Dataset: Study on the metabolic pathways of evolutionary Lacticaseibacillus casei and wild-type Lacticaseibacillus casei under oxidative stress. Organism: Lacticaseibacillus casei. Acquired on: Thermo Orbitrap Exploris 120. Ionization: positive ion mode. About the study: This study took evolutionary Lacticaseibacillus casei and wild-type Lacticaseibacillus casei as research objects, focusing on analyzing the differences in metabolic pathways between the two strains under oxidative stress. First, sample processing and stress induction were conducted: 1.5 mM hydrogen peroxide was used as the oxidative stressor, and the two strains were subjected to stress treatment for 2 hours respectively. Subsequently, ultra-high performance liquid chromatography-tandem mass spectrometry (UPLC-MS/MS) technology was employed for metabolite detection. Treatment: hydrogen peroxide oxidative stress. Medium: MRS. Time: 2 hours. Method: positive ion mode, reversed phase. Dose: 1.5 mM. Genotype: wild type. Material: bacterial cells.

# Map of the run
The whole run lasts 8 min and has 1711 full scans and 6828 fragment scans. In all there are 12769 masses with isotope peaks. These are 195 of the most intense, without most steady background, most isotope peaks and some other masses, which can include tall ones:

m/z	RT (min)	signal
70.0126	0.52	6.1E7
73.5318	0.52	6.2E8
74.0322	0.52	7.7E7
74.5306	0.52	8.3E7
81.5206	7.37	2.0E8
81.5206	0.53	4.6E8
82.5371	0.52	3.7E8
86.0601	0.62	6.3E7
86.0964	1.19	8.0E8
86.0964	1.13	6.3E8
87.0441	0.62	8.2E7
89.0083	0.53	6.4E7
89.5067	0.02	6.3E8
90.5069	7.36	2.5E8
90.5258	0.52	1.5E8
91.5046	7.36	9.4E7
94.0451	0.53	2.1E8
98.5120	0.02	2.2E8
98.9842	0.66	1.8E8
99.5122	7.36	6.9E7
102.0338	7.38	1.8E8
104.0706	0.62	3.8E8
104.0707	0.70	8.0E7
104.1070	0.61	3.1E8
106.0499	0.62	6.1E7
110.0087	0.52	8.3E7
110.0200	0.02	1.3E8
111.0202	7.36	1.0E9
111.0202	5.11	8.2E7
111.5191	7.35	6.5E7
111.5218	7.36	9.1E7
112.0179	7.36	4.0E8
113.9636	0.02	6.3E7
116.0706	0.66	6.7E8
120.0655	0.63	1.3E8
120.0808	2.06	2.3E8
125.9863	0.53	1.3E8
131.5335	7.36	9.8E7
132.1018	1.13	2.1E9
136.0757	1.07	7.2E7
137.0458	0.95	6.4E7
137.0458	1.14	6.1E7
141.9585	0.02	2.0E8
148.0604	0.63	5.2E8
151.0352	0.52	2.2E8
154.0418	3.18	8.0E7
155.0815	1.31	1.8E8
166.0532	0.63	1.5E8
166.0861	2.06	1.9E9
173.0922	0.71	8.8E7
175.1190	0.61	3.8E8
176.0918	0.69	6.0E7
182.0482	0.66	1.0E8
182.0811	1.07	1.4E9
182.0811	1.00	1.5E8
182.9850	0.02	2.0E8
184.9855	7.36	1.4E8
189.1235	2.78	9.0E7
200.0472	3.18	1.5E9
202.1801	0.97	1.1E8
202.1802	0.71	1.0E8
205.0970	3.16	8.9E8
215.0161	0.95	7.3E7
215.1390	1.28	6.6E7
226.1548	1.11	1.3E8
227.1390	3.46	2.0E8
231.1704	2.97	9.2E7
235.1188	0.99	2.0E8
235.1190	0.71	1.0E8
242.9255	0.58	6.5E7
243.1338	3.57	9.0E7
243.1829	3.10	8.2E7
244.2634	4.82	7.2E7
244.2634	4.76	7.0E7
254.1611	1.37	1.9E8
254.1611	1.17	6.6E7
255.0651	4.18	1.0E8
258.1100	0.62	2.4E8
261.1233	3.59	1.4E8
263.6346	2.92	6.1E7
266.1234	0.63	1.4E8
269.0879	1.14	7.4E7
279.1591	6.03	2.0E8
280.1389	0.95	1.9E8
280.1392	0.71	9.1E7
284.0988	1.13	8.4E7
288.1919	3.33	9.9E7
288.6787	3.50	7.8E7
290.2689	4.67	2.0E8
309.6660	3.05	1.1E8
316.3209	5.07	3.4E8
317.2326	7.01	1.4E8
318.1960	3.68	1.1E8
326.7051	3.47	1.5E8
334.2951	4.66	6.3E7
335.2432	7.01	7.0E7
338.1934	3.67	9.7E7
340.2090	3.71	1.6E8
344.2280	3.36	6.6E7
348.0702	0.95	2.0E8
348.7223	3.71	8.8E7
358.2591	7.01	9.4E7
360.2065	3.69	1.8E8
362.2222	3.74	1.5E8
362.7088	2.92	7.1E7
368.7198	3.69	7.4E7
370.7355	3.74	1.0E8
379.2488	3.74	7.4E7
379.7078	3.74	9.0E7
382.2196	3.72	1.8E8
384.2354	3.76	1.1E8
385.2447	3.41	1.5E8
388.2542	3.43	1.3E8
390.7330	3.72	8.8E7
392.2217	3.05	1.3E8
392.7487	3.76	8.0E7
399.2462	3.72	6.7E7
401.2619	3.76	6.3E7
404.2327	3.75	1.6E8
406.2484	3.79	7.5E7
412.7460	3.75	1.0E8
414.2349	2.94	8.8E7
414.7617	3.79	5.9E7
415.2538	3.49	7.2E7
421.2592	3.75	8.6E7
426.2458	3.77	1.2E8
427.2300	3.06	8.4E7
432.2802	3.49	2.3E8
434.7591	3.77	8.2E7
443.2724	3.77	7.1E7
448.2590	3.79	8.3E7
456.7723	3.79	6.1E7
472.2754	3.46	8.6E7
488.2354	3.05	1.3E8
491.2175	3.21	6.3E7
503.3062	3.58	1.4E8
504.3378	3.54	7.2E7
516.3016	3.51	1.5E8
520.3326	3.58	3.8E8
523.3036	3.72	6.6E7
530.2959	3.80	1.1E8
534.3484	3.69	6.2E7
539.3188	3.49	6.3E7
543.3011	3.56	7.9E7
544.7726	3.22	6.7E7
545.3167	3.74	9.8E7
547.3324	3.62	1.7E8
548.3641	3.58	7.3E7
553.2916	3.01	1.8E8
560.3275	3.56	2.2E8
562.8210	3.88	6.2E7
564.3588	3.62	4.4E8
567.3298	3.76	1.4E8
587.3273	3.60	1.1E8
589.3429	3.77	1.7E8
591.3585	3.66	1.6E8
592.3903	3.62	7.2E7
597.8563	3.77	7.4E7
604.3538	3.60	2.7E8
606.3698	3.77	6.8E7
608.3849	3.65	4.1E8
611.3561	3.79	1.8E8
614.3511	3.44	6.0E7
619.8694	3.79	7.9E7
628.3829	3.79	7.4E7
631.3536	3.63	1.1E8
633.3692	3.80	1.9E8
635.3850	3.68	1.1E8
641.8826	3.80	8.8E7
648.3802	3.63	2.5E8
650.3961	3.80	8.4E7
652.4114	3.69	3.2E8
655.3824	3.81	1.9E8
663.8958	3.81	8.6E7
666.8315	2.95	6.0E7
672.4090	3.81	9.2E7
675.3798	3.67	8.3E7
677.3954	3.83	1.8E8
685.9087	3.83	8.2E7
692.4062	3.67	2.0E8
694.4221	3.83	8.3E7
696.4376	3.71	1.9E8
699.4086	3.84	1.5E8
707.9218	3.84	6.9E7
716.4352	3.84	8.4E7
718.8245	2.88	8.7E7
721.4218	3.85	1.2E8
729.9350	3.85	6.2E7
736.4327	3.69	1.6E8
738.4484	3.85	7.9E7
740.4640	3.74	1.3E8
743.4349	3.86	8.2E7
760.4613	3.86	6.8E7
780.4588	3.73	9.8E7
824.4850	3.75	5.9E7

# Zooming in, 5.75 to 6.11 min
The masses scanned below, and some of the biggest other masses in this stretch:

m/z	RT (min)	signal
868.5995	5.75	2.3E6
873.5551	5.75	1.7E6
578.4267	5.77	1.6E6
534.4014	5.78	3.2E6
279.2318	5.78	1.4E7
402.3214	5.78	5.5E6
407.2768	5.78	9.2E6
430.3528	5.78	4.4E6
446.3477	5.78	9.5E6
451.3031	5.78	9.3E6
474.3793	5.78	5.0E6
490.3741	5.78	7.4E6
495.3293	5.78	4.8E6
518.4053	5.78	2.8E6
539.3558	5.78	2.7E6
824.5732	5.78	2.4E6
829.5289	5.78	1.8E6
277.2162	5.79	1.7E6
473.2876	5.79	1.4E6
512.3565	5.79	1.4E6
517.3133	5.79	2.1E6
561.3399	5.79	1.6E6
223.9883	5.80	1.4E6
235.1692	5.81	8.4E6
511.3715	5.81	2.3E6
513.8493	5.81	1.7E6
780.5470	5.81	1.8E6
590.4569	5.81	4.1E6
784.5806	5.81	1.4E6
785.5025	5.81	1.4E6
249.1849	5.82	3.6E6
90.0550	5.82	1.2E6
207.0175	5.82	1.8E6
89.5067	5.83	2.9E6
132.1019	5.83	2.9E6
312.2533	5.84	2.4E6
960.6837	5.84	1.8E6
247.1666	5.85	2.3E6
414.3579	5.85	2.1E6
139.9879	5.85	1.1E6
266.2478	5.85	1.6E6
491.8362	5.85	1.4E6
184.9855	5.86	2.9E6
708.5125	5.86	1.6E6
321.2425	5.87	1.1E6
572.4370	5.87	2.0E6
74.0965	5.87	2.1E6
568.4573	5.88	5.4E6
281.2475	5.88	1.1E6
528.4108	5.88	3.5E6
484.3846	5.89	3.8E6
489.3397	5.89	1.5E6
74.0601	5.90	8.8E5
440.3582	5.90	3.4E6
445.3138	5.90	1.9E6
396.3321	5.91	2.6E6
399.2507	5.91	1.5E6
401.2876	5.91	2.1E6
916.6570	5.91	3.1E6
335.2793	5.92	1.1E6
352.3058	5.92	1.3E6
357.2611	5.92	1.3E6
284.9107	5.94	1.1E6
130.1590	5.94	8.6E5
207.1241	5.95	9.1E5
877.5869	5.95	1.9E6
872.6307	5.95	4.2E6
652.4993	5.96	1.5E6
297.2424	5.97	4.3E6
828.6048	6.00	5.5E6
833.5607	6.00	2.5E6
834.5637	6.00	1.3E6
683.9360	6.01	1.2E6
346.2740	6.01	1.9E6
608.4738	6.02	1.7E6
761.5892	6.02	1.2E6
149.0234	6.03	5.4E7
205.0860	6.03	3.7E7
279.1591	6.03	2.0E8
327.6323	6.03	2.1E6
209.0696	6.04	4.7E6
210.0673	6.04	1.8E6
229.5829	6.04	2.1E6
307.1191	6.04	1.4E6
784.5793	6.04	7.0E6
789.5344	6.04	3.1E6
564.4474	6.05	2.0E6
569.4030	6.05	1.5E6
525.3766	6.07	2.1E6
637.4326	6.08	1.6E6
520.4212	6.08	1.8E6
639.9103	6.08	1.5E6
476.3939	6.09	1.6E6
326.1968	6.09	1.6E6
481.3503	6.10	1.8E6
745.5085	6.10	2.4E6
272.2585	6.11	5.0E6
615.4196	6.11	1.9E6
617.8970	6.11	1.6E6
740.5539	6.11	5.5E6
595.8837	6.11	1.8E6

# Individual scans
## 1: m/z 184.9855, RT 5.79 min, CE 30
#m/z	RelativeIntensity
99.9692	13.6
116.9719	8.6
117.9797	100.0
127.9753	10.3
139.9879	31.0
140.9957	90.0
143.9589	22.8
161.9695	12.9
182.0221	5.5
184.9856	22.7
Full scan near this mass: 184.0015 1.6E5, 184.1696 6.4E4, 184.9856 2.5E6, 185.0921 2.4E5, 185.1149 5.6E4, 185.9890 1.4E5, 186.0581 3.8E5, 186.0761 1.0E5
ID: Likely inorganic or metal-containing ion. Confidence 0.80.

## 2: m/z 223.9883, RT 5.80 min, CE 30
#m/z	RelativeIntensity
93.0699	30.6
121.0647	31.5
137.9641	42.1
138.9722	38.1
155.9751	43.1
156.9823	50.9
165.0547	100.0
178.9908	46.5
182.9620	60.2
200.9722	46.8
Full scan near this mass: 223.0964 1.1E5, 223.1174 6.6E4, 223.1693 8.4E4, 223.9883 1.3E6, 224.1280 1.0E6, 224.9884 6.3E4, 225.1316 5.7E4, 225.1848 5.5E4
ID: Probably not a sample metabolite as such: iron adduct ion, FeC7H8N2O3+. Confidence 0.87.

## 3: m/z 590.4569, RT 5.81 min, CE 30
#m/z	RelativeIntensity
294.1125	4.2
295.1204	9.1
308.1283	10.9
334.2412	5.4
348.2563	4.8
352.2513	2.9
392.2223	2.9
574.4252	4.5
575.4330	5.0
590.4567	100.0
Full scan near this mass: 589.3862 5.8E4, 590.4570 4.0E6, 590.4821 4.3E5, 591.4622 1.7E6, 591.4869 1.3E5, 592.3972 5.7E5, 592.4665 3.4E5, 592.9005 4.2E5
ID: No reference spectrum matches. Formula: undetermined.

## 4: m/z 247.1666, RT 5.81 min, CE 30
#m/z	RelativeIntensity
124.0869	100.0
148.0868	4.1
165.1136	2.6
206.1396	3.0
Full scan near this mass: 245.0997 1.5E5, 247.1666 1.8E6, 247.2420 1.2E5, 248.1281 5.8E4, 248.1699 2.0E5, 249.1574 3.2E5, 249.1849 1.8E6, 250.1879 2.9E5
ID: Best ion formula, uncertain: C12H19N6+. Confidence 0.74.
Peaks:
- 148.0868: C8H10N3+ loss of C4H9N3
- 124.0869: C6H10N3+

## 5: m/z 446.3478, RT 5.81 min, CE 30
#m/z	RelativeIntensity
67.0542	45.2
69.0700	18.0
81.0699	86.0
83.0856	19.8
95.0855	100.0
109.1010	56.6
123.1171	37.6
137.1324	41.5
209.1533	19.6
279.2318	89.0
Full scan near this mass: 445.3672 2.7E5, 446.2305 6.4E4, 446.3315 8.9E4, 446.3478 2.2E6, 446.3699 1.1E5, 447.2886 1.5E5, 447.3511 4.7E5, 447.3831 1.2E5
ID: Best ion formula, uncertain: C24H48NO6+. The call may need more than this one scan. Confidence 0.72.
Peaks:
- 209.1533: C13H21O2+
- 137.1324: C10H17+
- 123.1171: C9H15+
- 109.1010: C8H13+
- 95.0855: C7H11+
- 83.0856: C6H11+
- 81.0699: C6H9+
- 69.0700: C5H9+
- 67.0542: C5H7+

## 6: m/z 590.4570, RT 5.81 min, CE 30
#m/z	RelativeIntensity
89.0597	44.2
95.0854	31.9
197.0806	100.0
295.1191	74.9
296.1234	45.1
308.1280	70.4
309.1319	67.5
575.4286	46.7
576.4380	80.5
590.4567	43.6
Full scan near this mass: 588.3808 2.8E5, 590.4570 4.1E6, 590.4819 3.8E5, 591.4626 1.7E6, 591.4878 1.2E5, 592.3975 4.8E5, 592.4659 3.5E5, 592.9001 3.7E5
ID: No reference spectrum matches. Formula: undetermined. Fragments with one fitting formula: 95.0854 C7H11+, 89.0597 C4H9O2+. Possible markers: 89.0597 (polyethylene glycol unit).

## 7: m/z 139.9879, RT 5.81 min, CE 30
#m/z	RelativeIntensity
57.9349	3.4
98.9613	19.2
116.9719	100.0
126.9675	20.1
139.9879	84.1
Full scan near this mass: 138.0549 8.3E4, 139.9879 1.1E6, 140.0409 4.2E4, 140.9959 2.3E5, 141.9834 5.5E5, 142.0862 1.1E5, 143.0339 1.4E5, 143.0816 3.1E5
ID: Likely inorganic or metal-containing ion. Confidence 0.80.

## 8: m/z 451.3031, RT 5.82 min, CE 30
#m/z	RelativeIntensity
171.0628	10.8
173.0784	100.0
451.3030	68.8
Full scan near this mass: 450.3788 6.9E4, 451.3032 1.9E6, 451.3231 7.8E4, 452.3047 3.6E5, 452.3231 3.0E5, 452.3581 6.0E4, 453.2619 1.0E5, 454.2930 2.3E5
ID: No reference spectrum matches. Formula: undetermined.

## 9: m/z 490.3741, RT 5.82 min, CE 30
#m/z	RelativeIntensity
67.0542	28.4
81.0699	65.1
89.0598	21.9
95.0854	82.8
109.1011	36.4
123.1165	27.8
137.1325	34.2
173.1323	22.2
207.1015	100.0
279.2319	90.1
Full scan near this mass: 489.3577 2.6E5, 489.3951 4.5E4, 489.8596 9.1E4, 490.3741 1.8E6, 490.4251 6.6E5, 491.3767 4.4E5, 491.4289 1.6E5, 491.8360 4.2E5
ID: Ion C26H52NO7+, likely [M+NH4]+ of C26H48O7; structure open. The call may need more than this one scan. Confidence 0.70.
Peaks:
- 207.1015: C12H15O3+
- 173.1323: C13H17+
- 137.1325: C10H17+
- 123.1165: C9H15+
- 109.1011: C8H13+
- 95.0854: C7H11+
- 81.0699: C6H9+
- 67.0542: C5H7+

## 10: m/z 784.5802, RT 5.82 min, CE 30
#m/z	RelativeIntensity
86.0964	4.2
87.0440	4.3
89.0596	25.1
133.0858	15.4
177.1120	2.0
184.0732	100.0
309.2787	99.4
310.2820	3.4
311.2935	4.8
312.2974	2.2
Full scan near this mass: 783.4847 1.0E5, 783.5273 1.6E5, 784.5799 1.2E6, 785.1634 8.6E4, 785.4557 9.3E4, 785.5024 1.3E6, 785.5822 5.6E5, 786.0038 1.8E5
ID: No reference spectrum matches. Formula: undetermined. Fragments with one fitting formula: 133.0858 C6H13O3+, 89.0596 C4H9O2+. Possible markers: 133.0858 (polyethylene glycol unit), 89.0596 (polyethylene glycol unit).

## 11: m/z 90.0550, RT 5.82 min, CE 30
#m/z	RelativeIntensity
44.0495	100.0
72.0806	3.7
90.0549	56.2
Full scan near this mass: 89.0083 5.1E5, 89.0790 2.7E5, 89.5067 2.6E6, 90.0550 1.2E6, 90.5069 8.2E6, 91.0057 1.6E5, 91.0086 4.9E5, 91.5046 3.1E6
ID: [M+H]+ of C3H7NO2; best candidate, uncertain: Alanine, CC(N)C(=O)O. Confidence 0.51. Class: Carboxylic acids and derivatives. The spectrum may be mixed.
Peaks:
- 90.0549: C3H8NO2+ (precursor)
- 44.0495: C2H6N+ loss of CH2O2
Possible structures for C3H7NO2 [M+H]+ (probability):
- Alanine, CC(N)C(=O)O: 0.51
- Sarcosine, CNCC(=O)O: 0.13
- other: 0.36

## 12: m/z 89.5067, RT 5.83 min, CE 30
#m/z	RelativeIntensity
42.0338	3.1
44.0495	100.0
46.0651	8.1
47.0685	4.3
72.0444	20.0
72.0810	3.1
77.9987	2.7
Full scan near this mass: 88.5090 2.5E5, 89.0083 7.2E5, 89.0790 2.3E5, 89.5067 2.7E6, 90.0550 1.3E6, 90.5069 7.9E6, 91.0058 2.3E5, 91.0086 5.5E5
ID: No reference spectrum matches. Formula: undetermined. The spectrum may be mixed.

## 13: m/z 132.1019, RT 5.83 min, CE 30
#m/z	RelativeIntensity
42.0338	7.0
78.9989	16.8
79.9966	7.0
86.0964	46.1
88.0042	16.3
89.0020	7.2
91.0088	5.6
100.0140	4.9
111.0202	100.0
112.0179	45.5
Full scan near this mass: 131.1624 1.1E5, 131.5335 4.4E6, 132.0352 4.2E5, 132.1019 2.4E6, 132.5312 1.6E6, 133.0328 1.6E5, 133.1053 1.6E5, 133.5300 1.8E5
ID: Composition C6H14NO2+; not identified further. Some main peaks are unassigned, so the spectrum may be mixed. The spectrum may be mixed.

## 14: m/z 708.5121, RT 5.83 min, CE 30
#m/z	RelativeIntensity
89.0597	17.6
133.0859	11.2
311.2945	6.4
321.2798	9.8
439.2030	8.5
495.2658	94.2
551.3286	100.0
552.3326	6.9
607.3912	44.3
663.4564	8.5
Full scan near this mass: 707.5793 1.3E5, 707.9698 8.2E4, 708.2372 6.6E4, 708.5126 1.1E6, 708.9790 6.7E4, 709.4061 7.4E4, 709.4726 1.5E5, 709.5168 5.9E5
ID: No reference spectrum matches. Formula: undetermined. Fragments with one fitting formula: 133.0859 C6H13O3+, 89.0597 C4H9O2+. Possible markers: 89.0597 (polyethylene glycol unit).

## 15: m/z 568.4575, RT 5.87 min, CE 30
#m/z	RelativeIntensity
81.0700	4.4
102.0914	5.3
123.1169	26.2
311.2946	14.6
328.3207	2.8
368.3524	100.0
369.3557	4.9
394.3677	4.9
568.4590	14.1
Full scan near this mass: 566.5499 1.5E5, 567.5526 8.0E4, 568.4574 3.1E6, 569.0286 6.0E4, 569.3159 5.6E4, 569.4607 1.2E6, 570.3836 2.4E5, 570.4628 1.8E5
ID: Composition C33H62NO6+; not identified further. Confidence 0.99. Class: Fatty Acyls.
Peaks:
- 568.4590: C33H62NO6+ (precursor)
- 394.3677: C25H48NO2+
- 368.3524: C23H46NO2+
- 311.2946: C20H39O2+
- 123.1169: C9H15+
- 102.0914: C5H12NO+
- 81.0700: C6H9+

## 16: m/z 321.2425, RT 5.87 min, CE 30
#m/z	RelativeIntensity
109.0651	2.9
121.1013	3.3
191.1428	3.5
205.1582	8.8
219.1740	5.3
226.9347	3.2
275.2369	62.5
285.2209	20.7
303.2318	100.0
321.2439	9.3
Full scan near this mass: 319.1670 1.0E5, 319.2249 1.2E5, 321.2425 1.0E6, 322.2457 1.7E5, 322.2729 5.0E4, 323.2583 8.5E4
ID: Ion C20H33O3+, likely [M+H]+ of C20H32O3; structure open. Confidence 0.93.
Peaks:
- 321.2439: C20H33O3+ (precursor)
- 303.2318: C20H31O2+ loss of H2O
- 285.2209: C20H29O+ loss of 2 H2O
- 275.2369: C19H31O+ loss of CH2O2
- 219.1740: C15H23O+
- 205.1582: C14H21O+

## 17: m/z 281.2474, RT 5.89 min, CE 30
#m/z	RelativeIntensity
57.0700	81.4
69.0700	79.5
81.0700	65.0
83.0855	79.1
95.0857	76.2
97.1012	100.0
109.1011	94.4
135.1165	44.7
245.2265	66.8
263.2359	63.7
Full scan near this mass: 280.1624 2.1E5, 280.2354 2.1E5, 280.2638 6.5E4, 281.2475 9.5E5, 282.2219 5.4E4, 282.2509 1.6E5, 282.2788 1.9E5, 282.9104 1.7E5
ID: Composition C18H33O2+; not identified further. Confidence 1.00.
Peaks:
- 245.2265: C18H29+ loss of 2 H2O
- 135.1165: C10H15+
- 109.1011: C8H13+
- 97.1012: C7H13+
- 95.0857: C7H11+
- 83.0855: C6H11+
- 81.0700: C6H9+
- 69.0700: C5H9+
- 57.0700: C4H9+

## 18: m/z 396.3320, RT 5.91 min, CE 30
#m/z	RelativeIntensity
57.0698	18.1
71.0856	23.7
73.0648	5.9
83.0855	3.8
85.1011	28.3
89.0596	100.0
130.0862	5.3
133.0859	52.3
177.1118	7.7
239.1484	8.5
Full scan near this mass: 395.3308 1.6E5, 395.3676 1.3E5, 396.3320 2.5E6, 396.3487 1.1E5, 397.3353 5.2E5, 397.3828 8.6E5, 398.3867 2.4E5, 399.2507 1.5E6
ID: [M+NH4]+ of C20H42O6; a weak lead is 2-[2-[2-[2-(2-decoxyethoxy)ethoxy]ethoxy]ethoxy]ethanol, CCCCCCCCCCOCCOCCOCCOCCOCCO or something close to it. Confidence 0.52. Class: Organooxygen compounds.
Peaks:
- 239.1484: C10H23O6+
- 177.1118: C8H17O4+
- 133.0859: C6H13O3+
- 89.0596: C4H9O2+
- 85.1011: C6H13+
- 73.0648: C4H9O+
- 71.0856: C5H11+
- 57.0698: C4H9+

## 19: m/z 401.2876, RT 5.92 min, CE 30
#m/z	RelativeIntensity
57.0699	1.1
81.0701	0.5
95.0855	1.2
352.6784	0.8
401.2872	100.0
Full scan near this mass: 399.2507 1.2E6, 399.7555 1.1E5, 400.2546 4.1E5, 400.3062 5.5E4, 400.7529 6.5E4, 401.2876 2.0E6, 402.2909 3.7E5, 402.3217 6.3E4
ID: Comes out with scan 18, and together they fit one molecule, C20H42O6, as [M+NH4]+ there and [M+Na]+ here. So this ion is probably C20H42NaO6+.
Peaks:
- 401.2872: C20H42NaO6+ (precursor)
- 95.0855: C7H11+
- 81.0701: C6H9+
- 57.0699: C4H9+

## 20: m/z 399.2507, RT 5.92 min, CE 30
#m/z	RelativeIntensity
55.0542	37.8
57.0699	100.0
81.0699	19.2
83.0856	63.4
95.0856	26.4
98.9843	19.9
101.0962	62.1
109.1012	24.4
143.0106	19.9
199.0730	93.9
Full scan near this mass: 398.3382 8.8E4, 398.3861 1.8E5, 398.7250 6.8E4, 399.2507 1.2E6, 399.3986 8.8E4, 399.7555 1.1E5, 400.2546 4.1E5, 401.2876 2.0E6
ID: C18H39O7P, [M+H]+: Tri(butoxyethyl)phosphate or an isomer (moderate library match). CCCCOCCOP(=O)(OCCOCCCC)OCCOCCCC. Belongs to Organic acids and derivatives / Organic phosphoric acids and derivatives.
Peaks:
- 199.0730: C6H16O5P+
- 143.0106: C2H8O5P+
- 101.0962: C6H13O+
- 98.9843: H4O4P+
- 83.0856: C6H11+
- 57.0699: C4H9+
- 55.0542: C4H7+

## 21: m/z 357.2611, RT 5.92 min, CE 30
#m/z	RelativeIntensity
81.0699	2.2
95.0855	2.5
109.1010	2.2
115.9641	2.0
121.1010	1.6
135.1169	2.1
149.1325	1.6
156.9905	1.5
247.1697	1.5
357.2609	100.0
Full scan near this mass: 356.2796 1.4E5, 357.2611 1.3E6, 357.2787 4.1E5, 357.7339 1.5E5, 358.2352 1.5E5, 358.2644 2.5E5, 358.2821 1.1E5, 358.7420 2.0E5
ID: [M+Na]+ of C18H38O5; a weak lead is 2-[2-[2-(2-decoxyethoxy)ethoxy]ethoxy]ethanol, CCCCCCCCCCOCCOCCOCCOCCO or something close to it. Confidence 0.64. Class: Organooxygen compounds. Another ion of the same compound would help confirm this.
Peaks:
- 357.2609: C18H38NaO5+ (precursor)
- 149.1325: C11H17+
- 135.1169: C10H15+
- 121.1010: C9H13+
- 109.1010: C8H13+
- 95.0855: C7H11+
- 81.0699: C6H9+

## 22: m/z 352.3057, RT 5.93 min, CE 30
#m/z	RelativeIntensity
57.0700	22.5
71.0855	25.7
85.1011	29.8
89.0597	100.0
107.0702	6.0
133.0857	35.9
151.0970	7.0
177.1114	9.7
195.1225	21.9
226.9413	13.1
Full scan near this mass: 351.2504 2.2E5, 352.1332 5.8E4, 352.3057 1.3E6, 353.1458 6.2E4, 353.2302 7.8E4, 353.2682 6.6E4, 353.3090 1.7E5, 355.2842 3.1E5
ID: Appears at about the same time as scan 21, and the two masses fit one molecule, C18H38O5, as [M+Na]+ there and [M+NH4]+ here. [M+NH4]+ of C18H38O5; a weak lead is 2-[2-[2-(2-decoxyethoxy)ethoxy]ethoxy]ethanol, CCCCCCCCCCOCCOCCOCCOCCO or something close to it. Confidence 0.57. Class: Organooxygen compounds.
Peaks:
- 195.1225: C8H19O5+
- 151.0970: C6H15O4+
- 107.0702: C4H11O3+
- 85.1011: C6H13+
- 71.0855: C5H11+
- 57.0700: C4H9+

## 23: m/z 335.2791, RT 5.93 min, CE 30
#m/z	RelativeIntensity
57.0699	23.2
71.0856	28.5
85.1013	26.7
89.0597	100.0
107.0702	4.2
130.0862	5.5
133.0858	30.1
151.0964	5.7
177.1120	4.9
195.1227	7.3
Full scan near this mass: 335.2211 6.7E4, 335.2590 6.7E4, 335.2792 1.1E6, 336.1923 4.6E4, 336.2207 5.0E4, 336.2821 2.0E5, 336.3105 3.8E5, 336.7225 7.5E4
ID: Appears at about the same time as scan 21, and the two masses fit one molecule, C18H38O5, as [M+Na]+ there and [M+H]+ here. [M+H]+ of C18H38O5; a weak lead is 2-[2-[2-(2-decoxyethoxy)ethoxy]ethoxy]ethanol, CCCCCCCCCCOCCOCCOCCOCCO or something close to it. Confidence 0.69. Class: Organooxygen compounds.
Peaks:
- 195.1227: C8H19O5+
- 151.0964: C6H15O4+
- 107.0702: C4H11O3+
- 85.1013: C6H13+
- 71.0856: C5H11+
- 57.0699: C4H9+

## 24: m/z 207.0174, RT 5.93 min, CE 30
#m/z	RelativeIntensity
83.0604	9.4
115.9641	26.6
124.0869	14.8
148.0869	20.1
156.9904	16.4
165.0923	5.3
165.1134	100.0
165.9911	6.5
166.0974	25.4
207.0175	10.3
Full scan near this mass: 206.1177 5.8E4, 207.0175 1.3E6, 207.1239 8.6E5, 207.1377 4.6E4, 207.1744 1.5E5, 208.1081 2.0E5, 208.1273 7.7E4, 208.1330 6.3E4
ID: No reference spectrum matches. Formula: undetermined. Fragments with one fitting formula: 83.0604 C4H7N2+.

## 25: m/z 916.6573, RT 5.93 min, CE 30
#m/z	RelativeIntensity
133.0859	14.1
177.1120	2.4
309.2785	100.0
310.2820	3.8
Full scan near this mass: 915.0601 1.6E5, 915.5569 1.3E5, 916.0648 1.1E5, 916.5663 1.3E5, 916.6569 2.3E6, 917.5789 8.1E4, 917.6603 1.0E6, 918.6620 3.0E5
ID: [M+NH4]+ of C46H90O16; a weak lead is CCCCCCCCC=CCCCCCCCC(=O)OCCOCCOCCOCCOCCOCCOCCOCCOCCOCCOCCOCCOCCOCCO or something close to it. Confidence 0.66.
Peaks:
- 309.2785: C20H37O2+
- 133.0859: C6H13O3+

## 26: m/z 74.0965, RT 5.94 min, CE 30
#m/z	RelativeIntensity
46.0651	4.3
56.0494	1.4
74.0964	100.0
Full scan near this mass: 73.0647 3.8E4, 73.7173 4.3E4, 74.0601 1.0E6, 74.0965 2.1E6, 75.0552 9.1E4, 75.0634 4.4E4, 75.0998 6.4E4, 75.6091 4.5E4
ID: Composition C4H12N+; not identified further. Confidence 1.00. Class: Organonitrogen compounds.
Peaks:
- 74.0964: C4H12N+ (precursor)
- 46.0651: C2H8N+ loss of C2H4

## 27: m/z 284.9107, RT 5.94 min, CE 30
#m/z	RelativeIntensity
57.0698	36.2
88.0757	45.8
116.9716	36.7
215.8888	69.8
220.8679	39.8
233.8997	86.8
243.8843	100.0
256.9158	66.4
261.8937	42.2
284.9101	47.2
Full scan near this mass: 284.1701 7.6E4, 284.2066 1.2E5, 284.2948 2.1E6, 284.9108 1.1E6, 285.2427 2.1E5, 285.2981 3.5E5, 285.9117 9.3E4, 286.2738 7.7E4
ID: Likely inorganic or metal-containing ion. Confidence 0.80. The spectrum may be mixed.

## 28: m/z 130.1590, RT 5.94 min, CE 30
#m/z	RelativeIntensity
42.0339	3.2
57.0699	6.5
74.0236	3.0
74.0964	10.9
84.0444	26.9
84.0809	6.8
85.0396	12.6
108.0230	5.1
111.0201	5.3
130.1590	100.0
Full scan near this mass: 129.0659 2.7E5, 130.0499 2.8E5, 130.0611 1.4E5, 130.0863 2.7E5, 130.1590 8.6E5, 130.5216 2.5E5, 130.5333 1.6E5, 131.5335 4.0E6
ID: Best ion formula, uncertain: C8H20N+. The spectrum may be mixed.

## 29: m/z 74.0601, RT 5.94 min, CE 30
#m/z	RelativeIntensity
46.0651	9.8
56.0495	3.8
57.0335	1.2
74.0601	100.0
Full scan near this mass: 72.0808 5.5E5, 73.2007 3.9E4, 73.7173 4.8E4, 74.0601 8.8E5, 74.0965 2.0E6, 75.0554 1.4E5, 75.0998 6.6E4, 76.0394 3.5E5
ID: [M+H]+ of C3H7NO; best candidate, uncertain: Dimethylformamide, CN(C)C=O. Confidence 0.68. Class: Carboxylic acids and derivatives. The spectrum may be mixed.
Peaks:
- 74.0601: C3H8NO+ (precursor)
- 57.0335: C3H5O+ loss of NH3
- 56.0495: C3H6N+ loss of H2O
- 46.0651: C2H8N+ loss of CO
Possible structures for C3H7NO [M+H]+ (probability):
- Dimethylformamide, CN(C)C=O: 0.68
- N-Methylacetamide, CNC(C)=O: 0.03
- other: 0.29

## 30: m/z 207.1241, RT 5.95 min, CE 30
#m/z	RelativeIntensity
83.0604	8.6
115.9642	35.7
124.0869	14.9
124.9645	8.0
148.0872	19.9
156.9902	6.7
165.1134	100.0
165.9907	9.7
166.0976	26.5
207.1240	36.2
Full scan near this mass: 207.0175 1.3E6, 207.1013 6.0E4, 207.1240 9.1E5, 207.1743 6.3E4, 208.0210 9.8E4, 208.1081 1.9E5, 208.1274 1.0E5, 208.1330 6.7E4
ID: Composition C10H15N4O+; not identified further. Confidence 0.95.
Peaks:
- 207.1240: C10H15N4O+ (precursor)
- 166.0976: C8H12N3O+ loss of C2H3N
- 165.1134: C8H13N4+ loss of C2H2O
- 148.0872: C8H10N3+ loss of C2H5NO
- 124.0869: C6H10N3+ loss of C4H5NO
- 83.0604: C4H7N2+

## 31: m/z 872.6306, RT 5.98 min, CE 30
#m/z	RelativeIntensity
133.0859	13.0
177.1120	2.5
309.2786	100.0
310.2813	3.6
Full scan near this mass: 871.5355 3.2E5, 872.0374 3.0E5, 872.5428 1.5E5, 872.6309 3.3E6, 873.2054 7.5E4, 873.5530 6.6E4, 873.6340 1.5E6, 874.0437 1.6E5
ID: Ion C44H90NO15+, likely [M+NH4]+ of C44H86O15; structure open. Confidence 0.91.
Peaks:
- 309.2786: C20H37O2+
- 133.0859: C6H13O3+
Possible structures for C44H86O15 [M+NH4]+ (probability):
- CCCCCCCCC=CCCCCCCCC(=O)OCCOCCOCCOCCOCCOCCOCCOCCOCCOCCOCCOCCOCCO (in silico): 0.20
- other: 0.80

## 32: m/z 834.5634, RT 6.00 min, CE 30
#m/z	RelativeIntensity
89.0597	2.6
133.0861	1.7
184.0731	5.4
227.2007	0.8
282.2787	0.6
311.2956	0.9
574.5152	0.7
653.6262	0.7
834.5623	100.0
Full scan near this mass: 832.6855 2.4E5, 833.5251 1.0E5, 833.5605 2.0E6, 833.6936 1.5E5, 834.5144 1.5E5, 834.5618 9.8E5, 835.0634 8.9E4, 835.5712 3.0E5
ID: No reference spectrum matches. Formula: undetermined. Fragments with one fitting formula: 133.0861 C6H13O3+, 89.0597 C4H9O2+. Possible markers: 133.0861 (polyethylene glycol unit), 89.0597 (polyethylene glycol unit).

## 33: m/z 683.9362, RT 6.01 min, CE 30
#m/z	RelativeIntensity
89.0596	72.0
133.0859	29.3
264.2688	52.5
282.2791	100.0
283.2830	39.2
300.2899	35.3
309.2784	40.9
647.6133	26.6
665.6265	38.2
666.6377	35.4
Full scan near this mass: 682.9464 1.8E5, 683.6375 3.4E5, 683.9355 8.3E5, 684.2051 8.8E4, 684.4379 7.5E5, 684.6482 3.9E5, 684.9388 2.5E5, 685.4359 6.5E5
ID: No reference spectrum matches. Formula: undetermined. Fragments with one fitting formula: 133.0859 C6H13O3+, 89.0596 C4H9O2+. Possible markers: 133.0859 (polyethylene glycol unit), 89.0596 (polyethylene glycol unit). The spectrum may be mixed.

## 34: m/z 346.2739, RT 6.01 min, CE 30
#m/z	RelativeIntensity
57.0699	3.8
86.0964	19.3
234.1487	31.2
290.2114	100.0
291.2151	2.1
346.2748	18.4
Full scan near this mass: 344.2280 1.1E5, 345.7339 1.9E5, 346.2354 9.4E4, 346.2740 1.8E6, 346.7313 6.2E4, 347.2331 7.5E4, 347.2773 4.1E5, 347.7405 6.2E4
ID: Ion C22H36NO2+, likely [M+H]+ of C22H35NO2; structure open. Confidence 0.92.
Peaks:
- 346.2748: C22H36NO2+ (precursor)
- 290.2114: C18H28NO2+ loss of C4H8
- 234.1487: C14H20NO2+
- 86.0964: C5H12N+
Possible structures for C22H35NO2 [M+H]+ (probability):
- CC(C)(C)c1cc(CCC(=O)N2CCCCC2)cc(C(C)(C)C)c1O: 0.49
- other: 0.51

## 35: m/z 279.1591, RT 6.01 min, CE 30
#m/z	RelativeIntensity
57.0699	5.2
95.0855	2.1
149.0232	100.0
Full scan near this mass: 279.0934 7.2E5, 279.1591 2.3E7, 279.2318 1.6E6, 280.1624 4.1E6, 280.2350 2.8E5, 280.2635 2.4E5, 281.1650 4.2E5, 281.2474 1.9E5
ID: [M+H]+ of C16H22O4; a weak lead is Dibutyl phthalate, CCCCOC(=O)c1ccccc1C(=O)OCCCC or something close to it. Confidence 0.67. Class: Benzene and substituted derivatives.
Peaks:
- 149.0232: C8H5O3+
- 57.0699: C4H9+

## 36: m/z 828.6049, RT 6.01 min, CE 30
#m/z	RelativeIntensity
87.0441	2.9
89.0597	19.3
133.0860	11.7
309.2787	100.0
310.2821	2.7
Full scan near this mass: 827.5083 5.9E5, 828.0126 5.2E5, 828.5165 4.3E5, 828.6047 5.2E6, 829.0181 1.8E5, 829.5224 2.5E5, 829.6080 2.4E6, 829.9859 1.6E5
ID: [M+NH4]+ of C42H82O14; a weak lead is CCCCCCCCC=CCCCCCCCC(=O)OCCOCCOCCOCCOCCOCCOCCOCCOCCOCCOCCOCCO or something close to it. Confidence 0.68.
Peaks:
- 309.2787: C20H37O2+
- 133.0860: C6H13O3+
- 89.0597: C4H9O2+

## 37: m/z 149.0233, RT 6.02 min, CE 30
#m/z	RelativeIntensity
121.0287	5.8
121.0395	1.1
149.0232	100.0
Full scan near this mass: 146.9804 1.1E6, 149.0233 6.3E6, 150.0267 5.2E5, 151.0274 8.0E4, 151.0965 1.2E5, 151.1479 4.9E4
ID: Appears at about the same time as scan 35, which has this ion among its fragments, so it may be a piece formed before the scan. Going by this scan only: Composition C8H5O3+; not identified further. Confidence 1.00.
Peaks:
- 149.0232: C8H5O3+ (precursor)
- 121.0287: C7H5O2+ loss of CO

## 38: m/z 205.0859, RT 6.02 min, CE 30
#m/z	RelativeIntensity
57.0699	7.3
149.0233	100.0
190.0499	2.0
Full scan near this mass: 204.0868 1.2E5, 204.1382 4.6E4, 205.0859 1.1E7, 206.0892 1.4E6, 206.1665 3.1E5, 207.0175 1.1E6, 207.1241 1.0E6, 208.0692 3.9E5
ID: Composition C12H13O3+; not identified further. Confidence 1.00.
Peaks:
- 149.0233: C8H5O3+ loss of C4H8
- 57.0699: C4H9+

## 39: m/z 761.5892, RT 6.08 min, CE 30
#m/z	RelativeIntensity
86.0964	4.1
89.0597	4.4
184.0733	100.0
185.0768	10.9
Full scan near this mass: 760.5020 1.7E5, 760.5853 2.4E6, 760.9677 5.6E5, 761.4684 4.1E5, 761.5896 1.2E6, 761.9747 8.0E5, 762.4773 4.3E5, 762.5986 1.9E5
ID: Likely the lipid PC 34:1 (C42H82NO8P, [M+H]+). The selected precursor is its M+1 isotope peak. Confidence 0.87. The spectrum may be mixed.

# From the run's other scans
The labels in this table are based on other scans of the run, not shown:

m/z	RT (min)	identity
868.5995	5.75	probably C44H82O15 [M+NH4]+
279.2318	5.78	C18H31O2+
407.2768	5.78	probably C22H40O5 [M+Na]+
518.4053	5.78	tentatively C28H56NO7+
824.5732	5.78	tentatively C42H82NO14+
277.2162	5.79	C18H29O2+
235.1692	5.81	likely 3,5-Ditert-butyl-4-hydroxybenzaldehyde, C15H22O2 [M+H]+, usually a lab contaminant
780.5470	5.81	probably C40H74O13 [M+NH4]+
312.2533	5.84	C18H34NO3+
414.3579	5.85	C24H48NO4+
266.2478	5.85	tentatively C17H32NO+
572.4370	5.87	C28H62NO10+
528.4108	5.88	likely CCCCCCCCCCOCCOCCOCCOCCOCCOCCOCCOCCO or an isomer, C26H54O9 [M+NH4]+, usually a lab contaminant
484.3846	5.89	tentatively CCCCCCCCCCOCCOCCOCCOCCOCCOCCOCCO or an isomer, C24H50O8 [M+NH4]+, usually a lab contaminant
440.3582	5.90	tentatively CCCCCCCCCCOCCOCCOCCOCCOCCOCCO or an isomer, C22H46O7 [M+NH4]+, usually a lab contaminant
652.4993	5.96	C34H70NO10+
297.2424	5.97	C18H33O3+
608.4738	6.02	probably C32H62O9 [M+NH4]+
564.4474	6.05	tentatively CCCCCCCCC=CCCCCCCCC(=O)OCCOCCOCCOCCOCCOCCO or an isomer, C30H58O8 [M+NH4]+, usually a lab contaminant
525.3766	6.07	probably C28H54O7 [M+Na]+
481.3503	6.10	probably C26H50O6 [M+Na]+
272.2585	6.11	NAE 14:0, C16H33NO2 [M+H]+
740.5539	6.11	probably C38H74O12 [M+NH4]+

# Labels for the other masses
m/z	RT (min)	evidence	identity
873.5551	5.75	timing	probably [M+Na]+ of the molecule that gives 868.5995 (C44H82O15)
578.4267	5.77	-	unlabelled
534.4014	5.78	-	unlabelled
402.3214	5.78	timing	probably [M+NH4]+ of the molecule that gives 407.2768 (C22H40O5)
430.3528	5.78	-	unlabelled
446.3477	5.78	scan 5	tentatively C24H48NO6+
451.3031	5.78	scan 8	unlabelled
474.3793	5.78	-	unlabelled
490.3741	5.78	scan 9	probably C26H48O7 [M+NH4]+
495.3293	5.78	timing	probably [M+Na]+ of the molecule that gives 490.3741 (C26H48O7)
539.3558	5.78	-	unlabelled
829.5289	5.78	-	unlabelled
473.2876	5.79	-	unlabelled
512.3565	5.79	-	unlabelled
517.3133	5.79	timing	probably [M+2Na-H]+ of the molecule that gives 490.3741 (C26H48O7)
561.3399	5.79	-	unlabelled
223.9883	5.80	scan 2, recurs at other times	probably an iron adduct ion (perhaps background, or a peak's tail)
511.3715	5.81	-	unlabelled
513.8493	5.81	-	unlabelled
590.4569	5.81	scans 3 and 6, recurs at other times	unlabelled (perhaps background, or a peak's tail)
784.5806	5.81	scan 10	unlabelled
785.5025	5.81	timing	probably [M+Na]+ of the molecule that gives 780.5470 (C40H74O13)
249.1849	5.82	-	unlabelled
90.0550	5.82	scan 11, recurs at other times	tentatively Alanine, C3H7NO2 [M+H]+ (the spectrum may be mixed) (perhaps background, or a peak's tail)
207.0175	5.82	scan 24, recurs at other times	unlabelled (perhaps background, or a peak's tail)
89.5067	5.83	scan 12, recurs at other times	unlabelled (perhaps background, or a peak's tail)
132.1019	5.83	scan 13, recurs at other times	probably C6H14NO2+ (the spectrum may be mixed) (perhaps background, or a peak's tail)
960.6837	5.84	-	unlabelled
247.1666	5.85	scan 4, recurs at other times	tentatively C12H19N6+ (perhaps background, or a peak's tail)
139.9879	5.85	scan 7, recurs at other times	probably an inorganic or metal-containing ion (perhaps background, or a peak's tail)
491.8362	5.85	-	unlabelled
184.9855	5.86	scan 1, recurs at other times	probably an inorganic or metal-containing ion (perhaps background, or a peak's tail)
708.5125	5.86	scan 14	unlabelled
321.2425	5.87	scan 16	probably C20H32O3 [M+H]+
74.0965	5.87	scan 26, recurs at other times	C4H12N+ (perhaps background, or a peak's tail)
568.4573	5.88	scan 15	C33H62NO6+
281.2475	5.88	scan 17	C18H33O2+
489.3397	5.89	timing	probably [M+Na]+ of the molecule that gives 484.3846 (tentatively CCCCCCCCCCOCCOCCOCCOCCOCCOCCOCCO or an isomer), usually a lab contaminant
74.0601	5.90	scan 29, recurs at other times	tentatively Dimethylformamide, C3H7NO [M+H]+ (the spectrum may be mixed), usually a lab contaminant (perhaps background, or a peak's tail)
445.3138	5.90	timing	probably [M+Na]+ of the molecule that gives 440.3582 (tentatively CCCCCCCCCCOCCOCCOCCOCCOCCOCCO or an isomer), usually a lab contaminant
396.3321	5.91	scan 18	tentatively 2-[2-[2-[2-(2-decoxyethoxy)ethoxy]ethoxy]ethoxy]ethanol or an isomer, C20H42O6 [M+NH4]+, usually a lab contaminant
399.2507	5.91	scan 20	tentatively Tri(butoxyethyl)phosphate or an isomer, C18H39O7P [M+H]+, usually a lab contaminant
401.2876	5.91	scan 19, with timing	probably [M+Na]+ of the molecule that gives 396.3321 (C20H42O6), usually a lab contaminant
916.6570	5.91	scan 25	tentatively CCCCCCCCC=CCCCCCCCC(=O)OCCOCCOCCOCCOCCOCCOCCOCCOCCOCCOCCOCCOCCOCCO or an isomer, C46H90O16 [M+NH4]+, usually a lab contaminant
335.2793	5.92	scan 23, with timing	probably [M+H]+ of the molecule that gives 352.3058 (C18H38O5), usually a lab contaminant
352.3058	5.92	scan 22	tentatively 2-[2-[2-(2-decoxyethoxy)ethoxy]ethoxy]ethanol or an isomer, C18H38O5 [M+NH4]+, usually a lab contaminant
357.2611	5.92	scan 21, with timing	probably [M+Na]+ of the molecule that gives 352.3058 (C18H38O5), usually a lab contaminant
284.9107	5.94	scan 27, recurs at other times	probably an inorganic or metal-containing ion (perhaps background, or a peak's tail)
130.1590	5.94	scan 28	tentatively C8H20N+ (the spectrum may be mixed)
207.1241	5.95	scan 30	C10H15N4O+
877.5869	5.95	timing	probably [M+Na]+ of the molecule that gives 872.6307 (C44H86O15)
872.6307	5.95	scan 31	probably C44H86O15 [M+NH4]+
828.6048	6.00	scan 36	tentatively CCCCCCCCC=CCCCCCCCC(=O)OCCOCCOCCOCCOCCOCCOCCOCCOCCOCCOCCOCCO or an isomer, C42H82O14 [M+NH4]+, usually a lab contaminant
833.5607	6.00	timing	probably [M+Na]+ of the molecule that gives 828.6048 (C42H82O14), usually a lab contaminant
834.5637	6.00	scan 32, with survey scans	probably an isotope peak of 833.5607
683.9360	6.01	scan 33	unlabelled
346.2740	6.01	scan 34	probably C22H35NO2 [M+H]+
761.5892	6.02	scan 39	perhaps an isotope peak of C42H83NO8P+
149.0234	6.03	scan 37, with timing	C8H5O3+, probably an in-source fragment of the molecule that gives 279.1591 (tentatively Dibutyl phthalate or an isomer), usually a lab contaminant
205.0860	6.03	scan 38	C12H13O3+
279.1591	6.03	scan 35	tentatively Dibutyl phthalate or an isomer, C16H22O4 [M+H]+, usually a lab contaminant
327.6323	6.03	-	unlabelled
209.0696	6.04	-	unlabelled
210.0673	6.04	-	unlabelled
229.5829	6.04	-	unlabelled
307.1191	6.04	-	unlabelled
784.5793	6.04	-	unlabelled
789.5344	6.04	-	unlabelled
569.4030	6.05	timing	probably [M+Na]+ of the molecule that gives 564.4474 (tentatively CCCCCCCCC=CCCCCCCCC(=O)OCCOCCOCCOCCOCCOCCO or an isomer), usually a lab contaminant
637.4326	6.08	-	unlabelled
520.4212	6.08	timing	probably [M+NH4]+ of the molecule that gives 525.3766 (C28H54O7)
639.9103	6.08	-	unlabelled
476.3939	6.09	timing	probably [M+NH4]+ of the molecule that gives 481.3503 (C26H50O6)
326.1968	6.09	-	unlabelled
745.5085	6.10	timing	probably [M+Na]+ of the molecule that gives 740.5539 (C38H74O12)
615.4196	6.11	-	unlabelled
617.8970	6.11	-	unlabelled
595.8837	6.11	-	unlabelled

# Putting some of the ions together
- At 5.75 min, 2 masses probably come from one molecule, C44H82O15: 868.5995 [M+NH4]+ and 873.5551 [M+Na]+.
- At 5.78 min, 3 masses probably come from one molecule, C26H48O7: 490.3741 [M+NH4]+, 495.3293 [M+Na]+ and 517.3133 [M+2Na-H]+.
- At 5.78 min, 2 masses probably come from one molecule, C22H40O5: 407.2768 [M+Na]+ and 402.3214 [M+NH4]+.
- At 5.81 min, 2 masses probably come from one molecule, C40H74O13: 780.5470 [M+NH4]+ and 785.5025 [M+Na]+.
- At 5.89 min, 2 masses probably come from one molecule, tentatively CCCCCCCCCCOCCOCCOCCOCCOCCOCCOCCO or an isomer (C24H50O8), usually a lab contaminant: 484.3846 [M+NH4]+ and 489.3397 [M+Na]+.
- At 5.90 min, 2 masses probably come from one molecule, tentatively CCCCCCCCCCOCCOCCOCCOCCOCCOCCO or an isomer (C22H46O7), usually a lab contaminant: 440.3582 [M+NH4]+ and 445.3138 [M+Na]+.
- At 5.91 min, 2 masses probably come from one molecule, tentatively 2-[2-[2-[2-(2-decoxyethoxy)ethoxy]ethoxy]ethoxy]ethanol or an isomer (C20H42O6), usually a lab contaminant: 396.3321 [M+NH4]+ and 401.2876 [M+Na]+.
- At 5.92 min, 3 masses probably come from one molecule, tentatively 2-[2-[2-(2-decoxyethoxy)ethoxy]ethoxy]ethanol or an isomer (C18H38O5), usually a lab contaminant: 352.3058 [M+NH4]+, 335.2793 [M+H]+ and 357.2611 [M+Na]+.
- At 5.95 min, 2 masses probably come from one molecule, C44H86O15: 872.6307 [M+NH4]+ and 877.5869 [M+Na]+.
- At 6.00 min, 2 masses probably come from one molecule, tentatively CCCCCCCCC=CCCCCCCCC(=O)OCCOCCOCCOCCOCCOCCOCCOCCOCCOCCOCCOCCO or an isomer (C42H82O14), usually a lab contaminant: 828.6048 [M+NH4]+ and 833.5607 [M+Na]+.
- At 6.03 min, 2 masses probably come from one molecule, tentatively Dibutyl phthalate or an isomer (C16H22O4), usually a lab contaminant: 279.1591 [M+H]+ and 149.0234 fragment.
- At 6.05 min, 2 masses probably come from one molecule, tentatively CCCCCCCCC=CCCCCCCCC(=O)OCCOCCOCCOCCOCCOCCO or an isomer (C30H58O8), usually a lab contaminant: 564.4474 [M+NH4]+ and 569.4030 [M+Na]+.
- At 6.07 min, 2 masses probably come from one molecule, C28H54O7: 525.3766 [M+Na]+ and 520.4212 [M+NH4]+.
- At 6.10 min, 2 masses probably come from one molecule, C26H50O6: 481.3503 [M+Na]+ and 476.3939 [M+NH4]+.
- At 6.11 min, 2 masses probably come from one molecule, C38H74O12: 740.5539 [M+NH4]+ and 745.5085 [M+Na]+.